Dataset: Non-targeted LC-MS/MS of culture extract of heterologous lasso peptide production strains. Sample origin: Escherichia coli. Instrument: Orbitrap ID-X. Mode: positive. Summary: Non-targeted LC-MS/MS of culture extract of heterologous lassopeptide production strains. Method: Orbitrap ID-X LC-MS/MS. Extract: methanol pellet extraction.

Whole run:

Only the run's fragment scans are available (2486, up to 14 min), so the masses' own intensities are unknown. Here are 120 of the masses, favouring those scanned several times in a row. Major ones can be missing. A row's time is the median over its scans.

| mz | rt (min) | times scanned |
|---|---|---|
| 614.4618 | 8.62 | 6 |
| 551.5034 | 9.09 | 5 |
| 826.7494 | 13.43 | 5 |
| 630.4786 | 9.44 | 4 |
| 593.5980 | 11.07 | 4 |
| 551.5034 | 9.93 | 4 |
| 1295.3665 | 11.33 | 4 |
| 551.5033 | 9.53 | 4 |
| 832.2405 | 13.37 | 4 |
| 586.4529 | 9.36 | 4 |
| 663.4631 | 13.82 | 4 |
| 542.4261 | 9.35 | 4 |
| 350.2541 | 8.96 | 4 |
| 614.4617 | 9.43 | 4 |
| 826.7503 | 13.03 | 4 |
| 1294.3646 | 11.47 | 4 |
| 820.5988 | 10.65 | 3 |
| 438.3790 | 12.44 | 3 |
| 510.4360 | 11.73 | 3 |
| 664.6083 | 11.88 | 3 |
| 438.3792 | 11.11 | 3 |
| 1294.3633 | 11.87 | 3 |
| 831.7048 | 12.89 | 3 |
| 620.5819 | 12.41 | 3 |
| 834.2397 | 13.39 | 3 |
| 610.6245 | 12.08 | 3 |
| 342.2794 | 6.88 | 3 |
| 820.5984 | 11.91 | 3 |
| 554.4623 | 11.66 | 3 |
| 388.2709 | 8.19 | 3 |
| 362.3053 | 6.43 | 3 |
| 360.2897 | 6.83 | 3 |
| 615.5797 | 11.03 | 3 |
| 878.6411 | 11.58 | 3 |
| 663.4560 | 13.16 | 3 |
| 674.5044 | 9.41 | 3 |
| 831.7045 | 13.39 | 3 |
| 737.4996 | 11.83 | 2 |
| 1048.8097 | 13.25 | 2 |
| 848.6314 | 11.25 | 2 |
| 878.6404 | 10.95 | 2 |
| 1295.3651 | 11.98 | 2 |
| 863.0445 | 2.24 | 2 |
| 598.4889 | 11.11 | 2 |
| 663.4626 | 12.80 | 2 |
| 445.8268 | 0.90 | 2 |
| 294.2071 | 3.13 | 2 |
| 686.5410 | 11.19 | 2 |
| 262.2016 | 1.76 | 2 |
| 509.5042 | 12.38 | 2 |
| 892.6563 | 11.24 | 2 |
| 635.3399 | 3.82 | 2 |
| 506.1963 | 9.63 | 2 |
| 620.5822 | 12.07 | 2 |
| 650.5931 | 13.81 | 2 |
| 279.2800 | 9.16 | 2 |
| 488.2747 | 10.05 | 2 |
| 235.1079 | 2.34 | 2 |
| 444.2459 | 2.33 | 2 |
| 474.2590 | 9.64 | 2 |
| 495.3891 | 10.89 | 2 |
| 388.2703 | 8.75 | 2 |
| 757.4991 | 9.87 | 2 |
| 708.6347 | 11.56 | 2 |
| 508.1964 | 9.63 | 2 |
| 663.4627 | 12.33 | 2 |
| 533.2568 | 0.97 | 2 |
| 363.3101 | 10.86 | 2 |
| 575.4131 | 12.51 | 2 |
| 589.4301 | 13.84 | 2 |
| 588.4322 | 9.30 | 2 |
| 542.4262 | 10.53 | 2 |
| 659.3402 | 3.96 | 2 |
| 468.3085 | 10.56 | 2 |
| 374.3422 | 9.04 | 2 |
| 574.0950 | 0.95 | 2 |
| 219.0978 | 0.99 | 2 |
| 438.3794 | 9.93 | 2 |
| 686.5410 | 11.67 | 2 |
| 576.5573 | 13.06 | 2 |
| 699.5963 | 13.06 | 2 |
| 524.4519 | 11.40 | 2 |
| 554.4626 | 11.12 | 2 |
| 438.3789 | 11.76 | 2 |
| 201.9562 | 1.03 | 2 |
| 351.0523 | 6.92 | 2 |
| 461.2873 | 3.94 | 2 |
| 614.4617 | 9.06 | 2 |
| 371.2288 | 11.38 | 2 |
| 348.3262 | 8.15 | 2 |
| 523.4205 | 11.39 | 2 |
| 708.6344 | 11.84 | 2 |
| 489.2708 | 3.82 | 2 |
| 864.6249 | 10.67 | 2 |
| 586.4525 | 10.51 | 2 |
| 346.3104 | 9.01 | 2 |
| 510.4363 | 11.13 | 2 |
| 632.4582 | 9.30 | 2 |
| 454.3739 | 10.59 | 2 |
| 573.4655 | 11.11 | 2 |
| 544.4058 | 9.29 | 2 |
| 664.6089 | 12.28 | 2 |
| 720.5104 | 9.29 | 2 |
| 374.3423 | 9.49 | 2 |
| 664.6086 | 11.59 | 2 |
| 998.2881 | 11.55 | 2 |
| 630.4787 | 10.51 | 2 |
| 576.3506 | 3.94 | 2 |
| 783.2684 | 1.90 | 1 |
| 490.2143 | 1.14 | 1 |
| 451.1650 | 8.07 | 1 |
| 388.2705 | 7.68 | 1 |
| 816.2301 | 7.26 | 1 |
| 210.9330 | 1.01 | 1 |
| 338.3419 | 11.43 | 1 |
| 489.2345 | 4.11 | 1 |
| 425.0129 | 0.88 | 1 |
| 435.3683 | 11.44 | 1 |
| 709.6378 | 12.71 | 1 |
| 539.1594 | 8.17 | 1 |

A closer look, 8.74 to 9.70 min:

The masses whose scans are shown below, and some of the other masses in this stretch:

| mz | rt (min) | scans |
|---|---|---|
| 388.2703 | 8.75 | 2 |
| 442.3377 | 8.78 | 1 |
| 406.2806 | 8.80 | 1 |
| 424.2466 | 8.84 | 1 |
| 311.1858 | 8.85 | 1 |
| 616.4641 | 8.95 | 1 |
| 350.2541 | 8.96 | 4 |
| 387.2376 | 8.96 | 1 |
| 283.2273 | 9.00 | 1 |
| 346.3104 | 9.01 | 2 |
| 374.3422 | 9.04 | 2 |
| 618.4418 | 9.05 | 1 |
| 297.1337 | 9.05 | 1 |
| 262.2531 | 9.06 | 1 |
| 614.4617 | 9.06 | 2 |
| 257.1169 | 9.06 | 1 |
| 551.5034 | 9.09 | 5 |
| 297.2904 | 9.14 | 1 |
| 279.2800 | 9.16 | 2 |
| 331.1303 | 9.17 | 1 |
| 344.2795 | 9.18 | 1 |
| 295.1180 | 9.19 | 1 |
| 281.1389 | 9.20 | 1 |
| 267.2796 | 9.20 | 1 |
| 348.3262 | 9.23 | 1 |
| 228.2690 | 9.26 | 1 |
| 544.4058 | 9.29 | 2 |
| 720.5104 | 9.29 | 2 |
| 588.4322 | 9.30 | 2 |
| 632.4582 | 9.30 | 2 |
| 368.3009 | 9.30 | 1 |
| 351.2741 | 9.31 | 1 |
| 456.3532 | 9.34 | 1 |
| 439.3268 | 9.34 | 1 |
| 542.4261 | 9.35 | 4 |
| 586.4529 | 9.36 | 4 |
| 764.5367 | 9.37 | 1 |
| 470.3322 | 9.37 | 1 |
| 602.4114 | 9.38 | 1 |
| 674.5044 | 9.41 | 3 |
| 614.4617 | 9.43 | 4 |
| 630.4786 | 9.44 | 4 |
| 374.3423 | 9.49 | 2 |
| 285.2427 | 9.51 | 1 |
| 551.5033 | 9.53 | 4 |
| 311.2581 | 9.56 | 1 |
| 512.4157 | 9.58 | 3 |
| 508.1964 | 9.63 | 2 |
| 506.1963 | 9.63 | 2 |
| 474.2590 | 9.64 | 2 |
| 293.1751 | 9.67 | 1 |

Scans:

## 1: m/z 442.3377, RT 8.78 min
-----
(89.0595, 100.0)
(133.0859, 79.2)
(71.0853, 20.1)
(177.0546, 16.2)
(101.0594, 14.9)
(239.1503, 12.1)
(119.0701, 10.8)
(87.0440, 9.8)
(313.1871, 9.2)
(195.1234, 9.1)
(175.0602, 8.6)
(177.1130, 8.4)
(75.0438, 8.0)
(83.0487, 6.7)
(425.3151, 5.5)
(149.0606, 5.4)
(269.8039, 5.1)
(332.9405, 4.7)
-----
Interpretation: Ion C21H48NO8+, likely [M+NH4]+ of C21H44O8; structure open.
Structure candidates for C21H44O8 [M+NH4]+, most likely first:
CCCCC(CC)COCC(O)COCCOCCOCCOCCOCCO (in silico), p=0.15
CCCCCCCCOCC(O)COCCOCCOCCOCCOCCO (in silico), p=0.04
other, p=0.81
Peaks:
239.1503 C13H21NO3+•
195.1234 C8H19O5+
175.0602 C7H11O5+
119.0701 C5H11O3+
101.0594 C5H9O2+
89.0595 C4H9O2+
87.0440 C4H7O2+
83.0487 C5H7O+
75.0438 C3H7O2+
71.0853 C5H11+

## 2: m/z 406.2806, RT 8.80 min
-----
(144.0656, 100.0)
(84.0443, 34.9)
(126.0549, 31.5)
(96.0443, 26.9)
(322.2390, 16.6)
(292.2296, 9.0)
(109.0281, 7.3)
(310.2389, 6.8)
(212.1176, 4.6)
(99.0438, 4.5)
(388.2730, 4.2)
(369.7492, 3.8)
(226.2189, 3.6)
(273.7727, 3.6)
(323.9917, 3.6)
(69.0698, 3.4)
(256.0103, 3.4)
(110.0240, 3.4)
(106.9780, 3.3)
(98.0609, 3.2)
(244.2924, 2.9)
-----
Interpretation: Ion C20H40NO7+, likely [M+H]+ of C20H39NO7; structure open.
Structure candidates for C20H39NO7 [M+H]+, most likely first:
CCCCCCCCCCCC(O)CC(=O)NC(C=O)C(O)C(O)C(O)CO, p=0.15
CCCCCCCCCCCC(O)CC(=O)NC1C(O)OC(CO)C(O)C1O (in silico), p=0.06
CCCCCCCCCCCCC(O)C(=O)NC(C=O)C(O)C(O)C(O)CO, p=0.04
other, p=0.75
Peaks:
144.0656 C6H10NO3+
126.0549 C6H8NO2+
109.0281 C6H5O2+
99.0438 C5H7O2+
96.0443 C5H6NO+
84.0443 C4H6NO+

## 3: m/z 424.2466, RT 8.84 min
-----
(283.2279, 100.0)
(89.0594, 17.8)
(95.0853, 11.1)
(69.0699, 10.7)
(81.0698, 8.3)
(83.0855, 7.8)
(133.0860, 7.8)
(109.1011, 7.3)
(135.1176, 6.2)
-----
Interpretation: Fragments are those of a lysophosphatidylethanolamine. Mass fits LPE 14:1, C19H38NO7P, as [M+H]+. The chain is known only by its carbons and double bonds.
Peaks:
135.1176 C10H15+
109.1011 C8H13+
95.0853 C7H11+
89.0594 C4H9O2+
83.0855 C6H11+
81.0698 C6H9+
69.0699 C5H9+

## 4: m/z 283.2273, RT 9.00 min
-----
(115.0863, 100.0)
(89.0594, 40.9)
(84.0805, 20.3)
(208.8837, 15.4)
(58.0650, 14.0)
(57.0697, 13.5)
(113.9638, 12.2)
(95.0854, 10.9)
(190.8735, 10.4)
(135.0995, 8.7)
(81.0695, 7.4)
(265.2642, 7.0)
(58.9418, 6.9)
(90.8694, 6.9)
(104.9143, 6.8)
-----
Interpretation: Low-mass fragments fit 95.0854 C7H11+, 89.0594 C4H9O2+, 81.0695 C6H9+, 58.0650 C3H8N+, 57.0697 C4H9+. Commonly read as 89.0594 (polyethylene glycol unit), though other structures fit.

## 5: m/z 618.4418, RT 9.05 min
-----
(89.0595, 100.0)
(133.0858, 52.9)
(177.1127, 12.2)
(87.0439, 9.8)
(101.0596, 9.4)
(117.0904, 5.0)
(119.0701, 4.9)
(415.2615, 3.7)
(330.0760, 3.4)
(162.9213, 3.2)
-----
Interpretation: Ion C29H64NO12+, likely [M+NH4]+ of C29H60O12; structure open.
Structure candidates for C29H60O12 [M+NH4]+, most likely first:
CC(CO)OCC(C)OCC(C)OCC(C)OCC(C)OCC(C)OCC(C)OCCOCCOCCOCCO (in silico), p=0.10
other, p=0.90
Peaks:
177.1127 C8H17O4+
119.0701 C5H11O3+
117.0904 C6H13O2+
101.0596 C5H9O2+
89.0595 C4H9O2+
87.0439 C4H7O2+

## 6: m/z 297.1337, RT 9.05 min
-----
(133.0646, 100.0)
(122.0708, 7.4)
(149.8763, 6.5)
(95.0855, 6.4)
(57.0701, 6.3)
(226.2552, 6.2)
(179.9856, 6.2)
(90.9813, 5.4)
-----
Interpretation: Ion formula C15H21O6+; adduct and structure open.
Peaks:
133.0646 C9H9O+
95.0855 C7H11+
57.0701 C4H9+

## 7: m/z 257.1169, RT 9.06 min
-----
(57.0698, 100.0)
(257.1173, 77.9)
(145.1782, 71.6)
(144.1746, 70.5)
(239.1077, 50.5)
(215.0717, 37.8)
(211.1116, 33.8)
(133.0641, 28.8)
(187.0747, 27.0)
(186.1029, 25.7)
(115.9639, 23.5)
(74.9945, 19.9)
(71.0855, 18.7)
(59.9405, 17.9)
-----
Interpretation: Neutral losses: CH2O2 to 211.1116. Low-mass fragments fit 71.0855 C5H11+, 57.0698 C4H9+.

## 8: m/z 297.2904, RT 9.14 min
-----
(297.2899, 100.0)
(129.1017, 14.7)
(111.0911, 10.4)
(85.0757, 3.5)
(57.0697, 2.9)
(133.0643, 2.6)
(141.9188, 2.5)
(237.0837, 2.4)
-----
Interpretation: Ion formula C18H37N2O+; adduct and structure open.
Peaks:
297.2899 precursor
129.1017 C6H13N2O+
111.0911 C6H11N2+
85.0757 C4H9N2+
57.0697 C4H9+

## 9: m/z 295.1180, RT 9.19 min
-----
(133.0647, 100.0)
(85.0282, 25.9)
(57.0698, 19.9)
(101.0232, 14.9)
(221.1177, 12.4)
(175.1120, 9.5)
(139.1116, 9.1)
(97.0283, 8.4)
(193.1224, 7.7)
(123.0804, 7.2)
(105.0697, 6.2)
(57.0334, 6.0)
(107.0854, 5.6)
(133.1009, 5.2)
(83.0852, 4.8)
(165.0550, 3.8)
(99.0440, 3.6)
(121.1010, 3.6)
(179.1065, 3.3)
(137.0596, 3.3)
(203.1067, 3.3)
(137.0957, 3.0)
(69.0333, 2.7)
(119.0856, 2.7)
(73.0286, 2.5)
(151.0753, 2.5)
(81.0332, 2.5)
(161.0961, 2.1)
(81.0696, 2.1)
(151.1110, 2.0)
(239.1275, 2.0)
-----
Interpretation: Ion formula C15H19O6+; adduct and structure open.
Peaks:
221.1177 C13H17O3+ (C2H2O3 lost)
193.1224 C12H17O2+
175.1120 C12H15O+
139.1116 C9H15O+
133.0647 C9H9O+
123.0804 C8H11O+
107.0854 C8H11+
105.0697 C8H9+
101.0232 C4H5O3+
97.0283 C5H5O2+
85.0282 C4H5O2+
83.0852 C6H11+
57.0698 C4H9+
57.0334 C3H5O+

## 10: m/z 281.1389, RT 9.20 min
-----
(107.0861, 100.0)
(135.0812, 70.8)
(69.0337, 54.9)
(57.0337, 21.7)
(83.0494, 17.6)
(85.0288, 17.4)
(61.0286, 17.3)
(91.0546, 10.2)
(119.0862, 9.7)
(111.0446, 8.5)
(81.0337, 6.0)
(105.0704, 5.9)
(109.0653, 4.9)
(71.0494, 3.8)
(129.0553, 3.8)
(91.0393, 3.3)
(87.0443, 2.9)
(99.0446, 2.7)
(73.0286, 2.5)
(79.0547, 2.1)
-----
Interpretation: Ion formula C15H21O5+; adduct and structure open.
Structure candidates for C15H22O6 [M+H-H2O]+, most likely first:
Cc1ccc(C2OC(CO)C(O)C(C(O)CO)O2)cc1C, p=0.27
Cc1ccc(C2OCC(O)C(C(O)C(O)CO)O2)cc1C, p=0.09
Cc1ccc(C2OCC(O)C(C(O)C(O)CO)O2)c(C)c1, p=0.07
other, p=0.57
Peaks:
135.0812 C9H11O+
119.0862 C9H11+
111.0446 C6H7O2+
109.0653 C7H9O+
107.0861 C8H11+
105.0704 C8H9+
91.0546 C7H7+
85.0288 C4H5O2+
83.0494 C5H7O+
81.0337 C5H5O+
69.0337 C4H5O+
61.0286 C2H5O2+
57.0337 C3H5O+

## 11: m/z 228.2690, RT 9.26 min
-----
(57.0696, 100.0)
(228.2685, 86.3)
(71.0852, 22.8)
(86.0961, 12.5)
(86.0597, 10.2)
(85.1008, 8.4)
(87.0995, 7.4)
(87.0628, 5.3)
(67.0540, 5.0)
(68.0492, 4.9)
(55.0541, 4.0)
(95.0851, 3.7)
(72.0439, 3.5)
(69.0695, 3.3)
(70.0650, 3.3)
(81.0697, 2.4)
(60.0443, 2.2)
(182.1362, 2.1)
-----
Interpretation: Ion formula C15H34N+; adduct and structure open. Likely class: Organonitrogen compounds.
Peaks:
228.2685 precursor
86.0961 C5H12N+
85.1008 C6H13+
71.0852 C5H11+
57.0696 C4H9+
55.0541 C4H7+

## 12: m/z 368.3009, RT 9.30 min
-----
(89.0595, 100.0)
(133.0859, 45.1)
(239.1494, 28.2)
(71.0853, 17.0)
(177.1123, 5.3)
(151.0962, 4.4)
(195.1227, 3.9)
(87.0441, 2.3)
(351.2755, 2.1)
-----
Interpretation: Likely 3,6,9,12,15-Pentaoxatricosan-1-ol, CCCCCCCCOCCOCCOCCOCCOCCO (C18H38O6, [M+NH4]+).
Structure candidates for C18H38O6 [M+NH4]+, most likely first:
3,6,9,12,15-Pentaoxatricosan-1-ol, CCCCCCCCOCCOCCOCCOCCOCCO, p=0.71
other, p=0.29
Peaks:
239.1494 C10H23O6+ from *OCCOCCOCCOCCOCCO
177.1123 C8H17O4+ from *CCOCCOCCOCCO
151.0962 C6H15O4+ from *OCCOCCOCCO
89.0595 C4H9O2+ from *CCOCCO
71.0853 C5H11+ from *CCCCC

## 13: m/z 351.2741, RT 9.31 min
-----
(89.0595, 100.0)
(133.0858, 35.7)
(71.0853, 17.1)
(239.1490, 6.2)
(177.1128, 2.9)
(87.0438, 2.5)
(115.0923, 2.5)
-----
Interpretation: Comes out with scan 12, and together they fit one molecule, C18H38O6, as [M+NH4]+ there and [M+H]+ here. The ion is then C18H39O6+.
Structure candidates for C18H38O6 [M+H]+, most likely first:
3,6,9,12,15-Pentaoxatricosan-1-ol, CCCCCCCCOCCOCCOCCOCCOCCO, p=0.50
CCCCCC(CC)OCCOCCOCCOCCOCCO, p=0.04
other, p=0.46
Peaks:
239.1490 C10H23O6+
89.0595 C4H9O2+
71.0853 C5H11+

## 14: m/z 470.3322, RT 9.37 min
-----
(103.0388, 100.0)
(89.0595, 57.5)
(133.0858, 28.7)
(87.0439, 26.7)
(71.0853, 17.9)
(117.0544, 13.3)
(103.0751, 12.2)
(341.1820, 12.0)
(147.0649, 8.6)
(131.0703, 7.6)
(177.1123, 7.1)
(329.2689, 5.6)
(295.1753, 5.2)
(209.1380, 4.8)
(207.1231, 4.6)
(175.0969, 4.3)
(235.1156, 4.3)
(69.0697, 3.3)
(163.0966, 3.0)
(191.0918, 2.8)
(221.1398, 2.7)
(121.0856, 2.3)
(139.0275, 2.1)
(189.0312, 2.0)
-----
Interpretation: Ion C22H48NO9+, likely [M+NH4]+ of C22H44O9; structure open.
Peaks:
329.2689 C19H37O4+
295.1753 C13H27O7+
209.1380 C9H21O5+
207.1231 C9H19O5+
177.1123 C8H17O4+
175.0969 C8H15O4+
147.0649 C6H11O4+
131.0703 C6H11O3+
117.0544 C5H9O3+
103.0751 C5H11O2+
103.0388 C4H7O3+
89.0595 C4H9O2+
87.0439 C4H7O2+
71.0853 C5H11+

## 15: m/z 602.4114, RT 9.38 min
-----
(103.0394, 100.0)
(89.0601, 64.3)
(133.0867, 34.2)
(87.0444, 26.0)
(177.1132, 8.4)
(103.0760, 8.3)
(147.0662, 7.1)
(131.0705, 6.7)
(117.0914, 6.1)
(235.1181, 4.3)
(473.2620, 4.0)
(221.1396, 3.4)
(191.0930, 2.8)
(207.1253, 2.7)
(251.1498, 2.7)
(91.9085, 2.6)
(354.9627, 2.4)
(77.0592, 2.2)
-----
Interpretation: Ion C28H60NO12+, likely [M+NH4]+ of C28H56O12; structure open.
Structure candidates for C28H56O12 [M+NH4]+, most likely first:
CCCCCCCCOCCOCCOCCOCCOCCOCCOCCOCCOCCOCC(=O)O, p=0.43
CCCCOCCOCCOCCOCCOCCOCCOCCOCCOCCOCC(=O)OC(C)(C)C, p=0.08
other, p=0.49
Peaks:
235.1181 C10H19O6+
131.0705 C6H11O3+
117.0914 C6H13O2+
103.0760 C5H11O2+
103.0394 C4H7O3+
89.0601 C4H9O2+
87.0444 C4H7O2+

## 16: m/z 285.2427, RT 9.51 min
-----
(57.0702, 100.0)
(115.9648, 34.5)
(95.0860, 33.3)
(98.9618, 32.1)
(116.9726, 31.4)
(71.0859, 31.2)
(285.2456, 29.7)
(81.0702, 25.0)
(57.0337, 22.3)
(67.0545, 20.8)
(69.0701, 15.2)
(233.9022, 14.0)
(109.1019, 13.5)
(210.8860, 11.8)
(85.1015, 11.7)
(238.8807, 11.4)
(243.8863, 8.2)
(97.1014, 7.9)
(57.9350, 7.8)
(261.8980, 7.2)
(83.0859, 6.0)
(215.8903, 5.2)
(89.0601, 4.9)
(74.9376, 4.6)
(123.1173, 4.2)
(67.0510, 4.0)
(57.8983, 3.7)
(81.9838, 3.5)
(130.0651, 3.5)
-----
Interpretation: Ion formula C17H33O3+; adduct and structure open.
Peaks:
123.1173 C9H15+
109.1019 C8H13+
97.1014 C7H13+
95.0860 C7H11+
85.1015 C6H13+
83.0859 C6H11+
81.0702 C6H9+
71.0859 C5H11+
69.0701 C5H9+
67.0545 C5H7+
57.0702 C4H9+
57.0337 C3H5O+

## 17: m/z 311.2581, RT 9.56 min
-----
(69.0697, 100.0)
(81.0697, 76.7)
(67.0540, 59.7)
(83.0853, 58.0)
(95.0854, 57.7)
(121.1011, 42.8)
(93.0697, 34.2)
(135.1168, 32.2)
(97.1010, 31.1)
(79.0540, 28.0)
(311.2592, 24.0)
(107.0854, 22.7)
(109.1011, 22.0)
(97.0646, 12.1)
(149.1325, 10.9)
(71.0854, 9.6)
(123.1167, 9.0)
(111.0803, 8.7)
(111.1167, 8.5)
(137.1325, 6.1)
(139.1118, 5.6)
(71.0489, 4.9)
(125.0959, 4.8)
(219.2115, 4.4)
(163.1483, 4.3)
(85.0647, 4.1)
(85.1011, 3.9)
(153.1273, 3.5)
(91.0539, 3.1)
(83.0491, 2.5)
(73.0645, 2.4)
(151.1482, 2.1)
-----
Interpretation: Ion formula C19H35O3+; adduct and structure open.
Peaks:
311.2592 precursor
163.1483 C12H19+
149.1325 C11H17+
139.1118 C9H15O+
137.1325 C10H17+
135.1168 C10H15+
125.0959 C8H13O+
123.1167 C9H15+
121.1011 C9H13+
111.1167 C8H15+
111.0803 C7H11O+
109.1011 C8H13+
107.0854 C8H11+
97.1010 C7H13+
97.0646 C6H9O+
95.0854 C7H11+
93.0697 C7H9+
85.0647 C5H9O+
83.0853 C6H11+
81.0697 C6H9+
79.0540 C6H7+
71.0854 C5H11+
71.0489 C4H7O+
69.0697 C5H9+
67.0540 C5H7+

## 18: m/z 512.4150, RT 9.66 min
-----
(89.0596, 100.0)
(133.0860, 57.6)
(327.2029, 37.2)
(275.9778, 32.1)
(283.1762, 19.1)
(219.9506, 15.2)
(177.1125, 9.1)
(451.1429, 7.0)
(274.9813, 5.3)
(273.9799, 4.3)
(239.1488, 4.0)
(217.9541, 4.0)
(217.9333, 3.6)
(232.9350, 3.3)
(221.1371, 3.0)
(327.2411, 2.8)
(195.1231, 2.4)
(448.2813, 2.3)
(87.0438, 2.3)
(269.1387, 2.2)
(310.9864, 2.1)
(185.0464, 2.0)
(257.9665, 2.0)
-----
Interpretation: Ion C26H58NO8+, likely [M+NH4]+ of C26H54O8; structure open.
Peaks:
239.1488 C10H23O6+
177.1125 C8H17O4+
89.0596 C4H9O2+

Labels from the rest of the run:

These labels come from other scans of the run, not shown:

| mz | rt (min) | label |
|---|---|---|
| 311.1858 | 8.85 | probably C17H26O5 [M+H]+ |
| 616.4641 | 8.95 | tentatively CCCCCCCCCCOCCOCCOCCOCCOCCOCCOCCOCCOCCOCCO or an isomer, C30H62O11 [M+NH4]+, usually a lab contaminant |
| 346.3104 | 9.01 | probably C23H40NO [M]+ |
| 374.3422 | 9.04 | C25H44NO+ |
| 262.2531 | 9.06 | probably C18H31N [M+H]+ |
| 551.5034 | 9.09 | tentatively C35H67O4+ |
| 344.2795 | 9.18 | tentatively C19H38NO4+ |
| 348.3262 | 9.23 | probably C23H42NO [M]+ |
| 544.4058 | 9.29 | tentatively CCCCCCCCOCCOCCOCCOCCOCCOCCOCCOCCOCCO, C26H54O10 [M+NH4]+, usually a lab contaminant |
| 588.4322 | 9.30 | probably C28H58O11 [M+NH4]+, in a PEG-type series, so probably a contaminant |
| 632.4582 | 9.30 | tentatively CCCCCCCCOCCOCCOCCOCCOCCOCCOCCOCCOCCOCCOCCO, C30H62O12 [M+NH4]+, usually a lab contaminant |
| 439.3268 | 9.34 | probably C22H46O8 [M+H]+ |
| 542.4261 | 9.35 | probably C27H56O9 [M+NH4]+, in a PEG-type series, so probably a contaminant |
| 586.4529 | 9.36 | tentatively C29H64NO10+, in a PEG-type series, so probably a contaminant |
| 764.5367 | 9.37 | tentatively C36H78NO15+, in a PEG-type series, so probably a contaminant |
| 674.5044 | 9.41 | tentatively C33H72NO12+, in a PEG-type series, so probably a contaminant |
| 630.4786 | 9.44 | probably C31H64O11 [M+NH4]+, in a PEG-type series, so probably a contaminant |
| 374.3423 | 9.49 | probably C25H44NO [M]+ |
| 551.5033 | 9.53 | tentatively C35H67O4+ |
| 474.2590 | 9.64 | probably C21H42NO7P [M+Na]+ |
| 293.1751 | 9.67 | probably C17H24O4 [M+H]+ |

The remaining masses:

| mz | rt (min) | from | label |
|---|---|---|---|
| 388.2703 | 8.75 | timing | probably [M+H-H2O]+ of the molecule that gives 406.2806 (C20H39NO7) |
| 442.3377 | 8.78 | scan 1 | probably C21H44O8 [M+NH4]+ |
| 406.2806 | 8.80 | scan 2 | probably C20H39NO7 [M+H]+ |
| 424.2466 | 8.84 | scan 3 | LPE 14:1, C19H38NO7P [M+H]+ |
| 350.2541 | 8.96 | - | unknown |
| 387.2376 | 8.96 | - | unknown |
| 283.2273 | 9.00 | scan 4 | unknown |
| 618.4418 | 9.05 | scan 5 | probably C29H60O12 [M+NH4]+ |
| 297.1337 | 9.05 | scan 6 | C15H21O6+ |
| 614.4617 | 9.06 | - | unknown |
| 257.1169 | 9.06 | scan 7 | unknown |
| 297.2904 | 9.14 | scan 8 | C18H37N2O+ |
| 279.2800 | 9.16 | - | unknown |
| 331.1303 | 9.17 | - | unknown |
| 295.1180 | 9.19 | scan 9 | C15H19O6+ |
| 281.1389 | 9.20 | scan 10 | C15H21O5+ |
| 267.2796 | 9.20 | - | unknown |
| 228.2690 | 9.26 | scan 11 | C15H34N+ |
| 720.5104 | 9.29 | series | likely a PEG-type polymer or detergent, one of a series with steps of C2H4O |
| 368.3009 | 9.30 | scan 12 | likely 3,6,9,12,15-Pentaoxatricosan-1-ol, C18H38O6 [M+NH4]+, usually a lab contaminant |
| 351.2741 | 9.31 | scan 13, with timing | probably [M+H]+ of the molecule that gives 368.3009 (likely 3,6,9,12,15-Pentaoxatricosan-1-ol), usually a lab contaminant |
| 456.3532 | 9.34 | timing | probably [M+NH4]+ of the molecule that gives 439.3268 (C22H46O8) |
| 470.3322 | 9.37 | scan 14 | probably C22H44O9 [M+NH4]+ |
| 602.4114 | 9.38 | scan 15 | probably C28H56O12 [M+NH4]+ |
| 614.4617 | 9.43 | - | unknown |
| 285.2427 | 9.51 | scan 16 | C17H33O3+ |
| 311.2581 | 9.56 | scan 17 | C19H35O3+ |
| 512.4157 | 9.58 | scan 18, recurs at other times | probably C26H54O8 [M+NH4]+ (perhaps background, or a peak's tail) |
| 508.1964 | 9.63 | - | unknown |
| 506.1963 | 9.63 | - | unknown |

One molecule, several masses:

- At 8.80 min, 2 masses probably come from one molecule, C20H39NO7: 406.2806 [M+H]+ and 388.2703 [M+H-H2O]+.
- At 9.30 min, 2 masses probably come from one molecule, likely 3,6,9,12,15-Pentaoxatricosan-1-ol (C18H38O6), usually a lab contaminant: 368.3009 [M+NH4]+ and 351.2741 [M+H]+.
- At 9.34 min, 2 masses probably come from one molecule, C22H46O8: 439.3268 [M+H]+ and 456.3532 [M+NH4]+.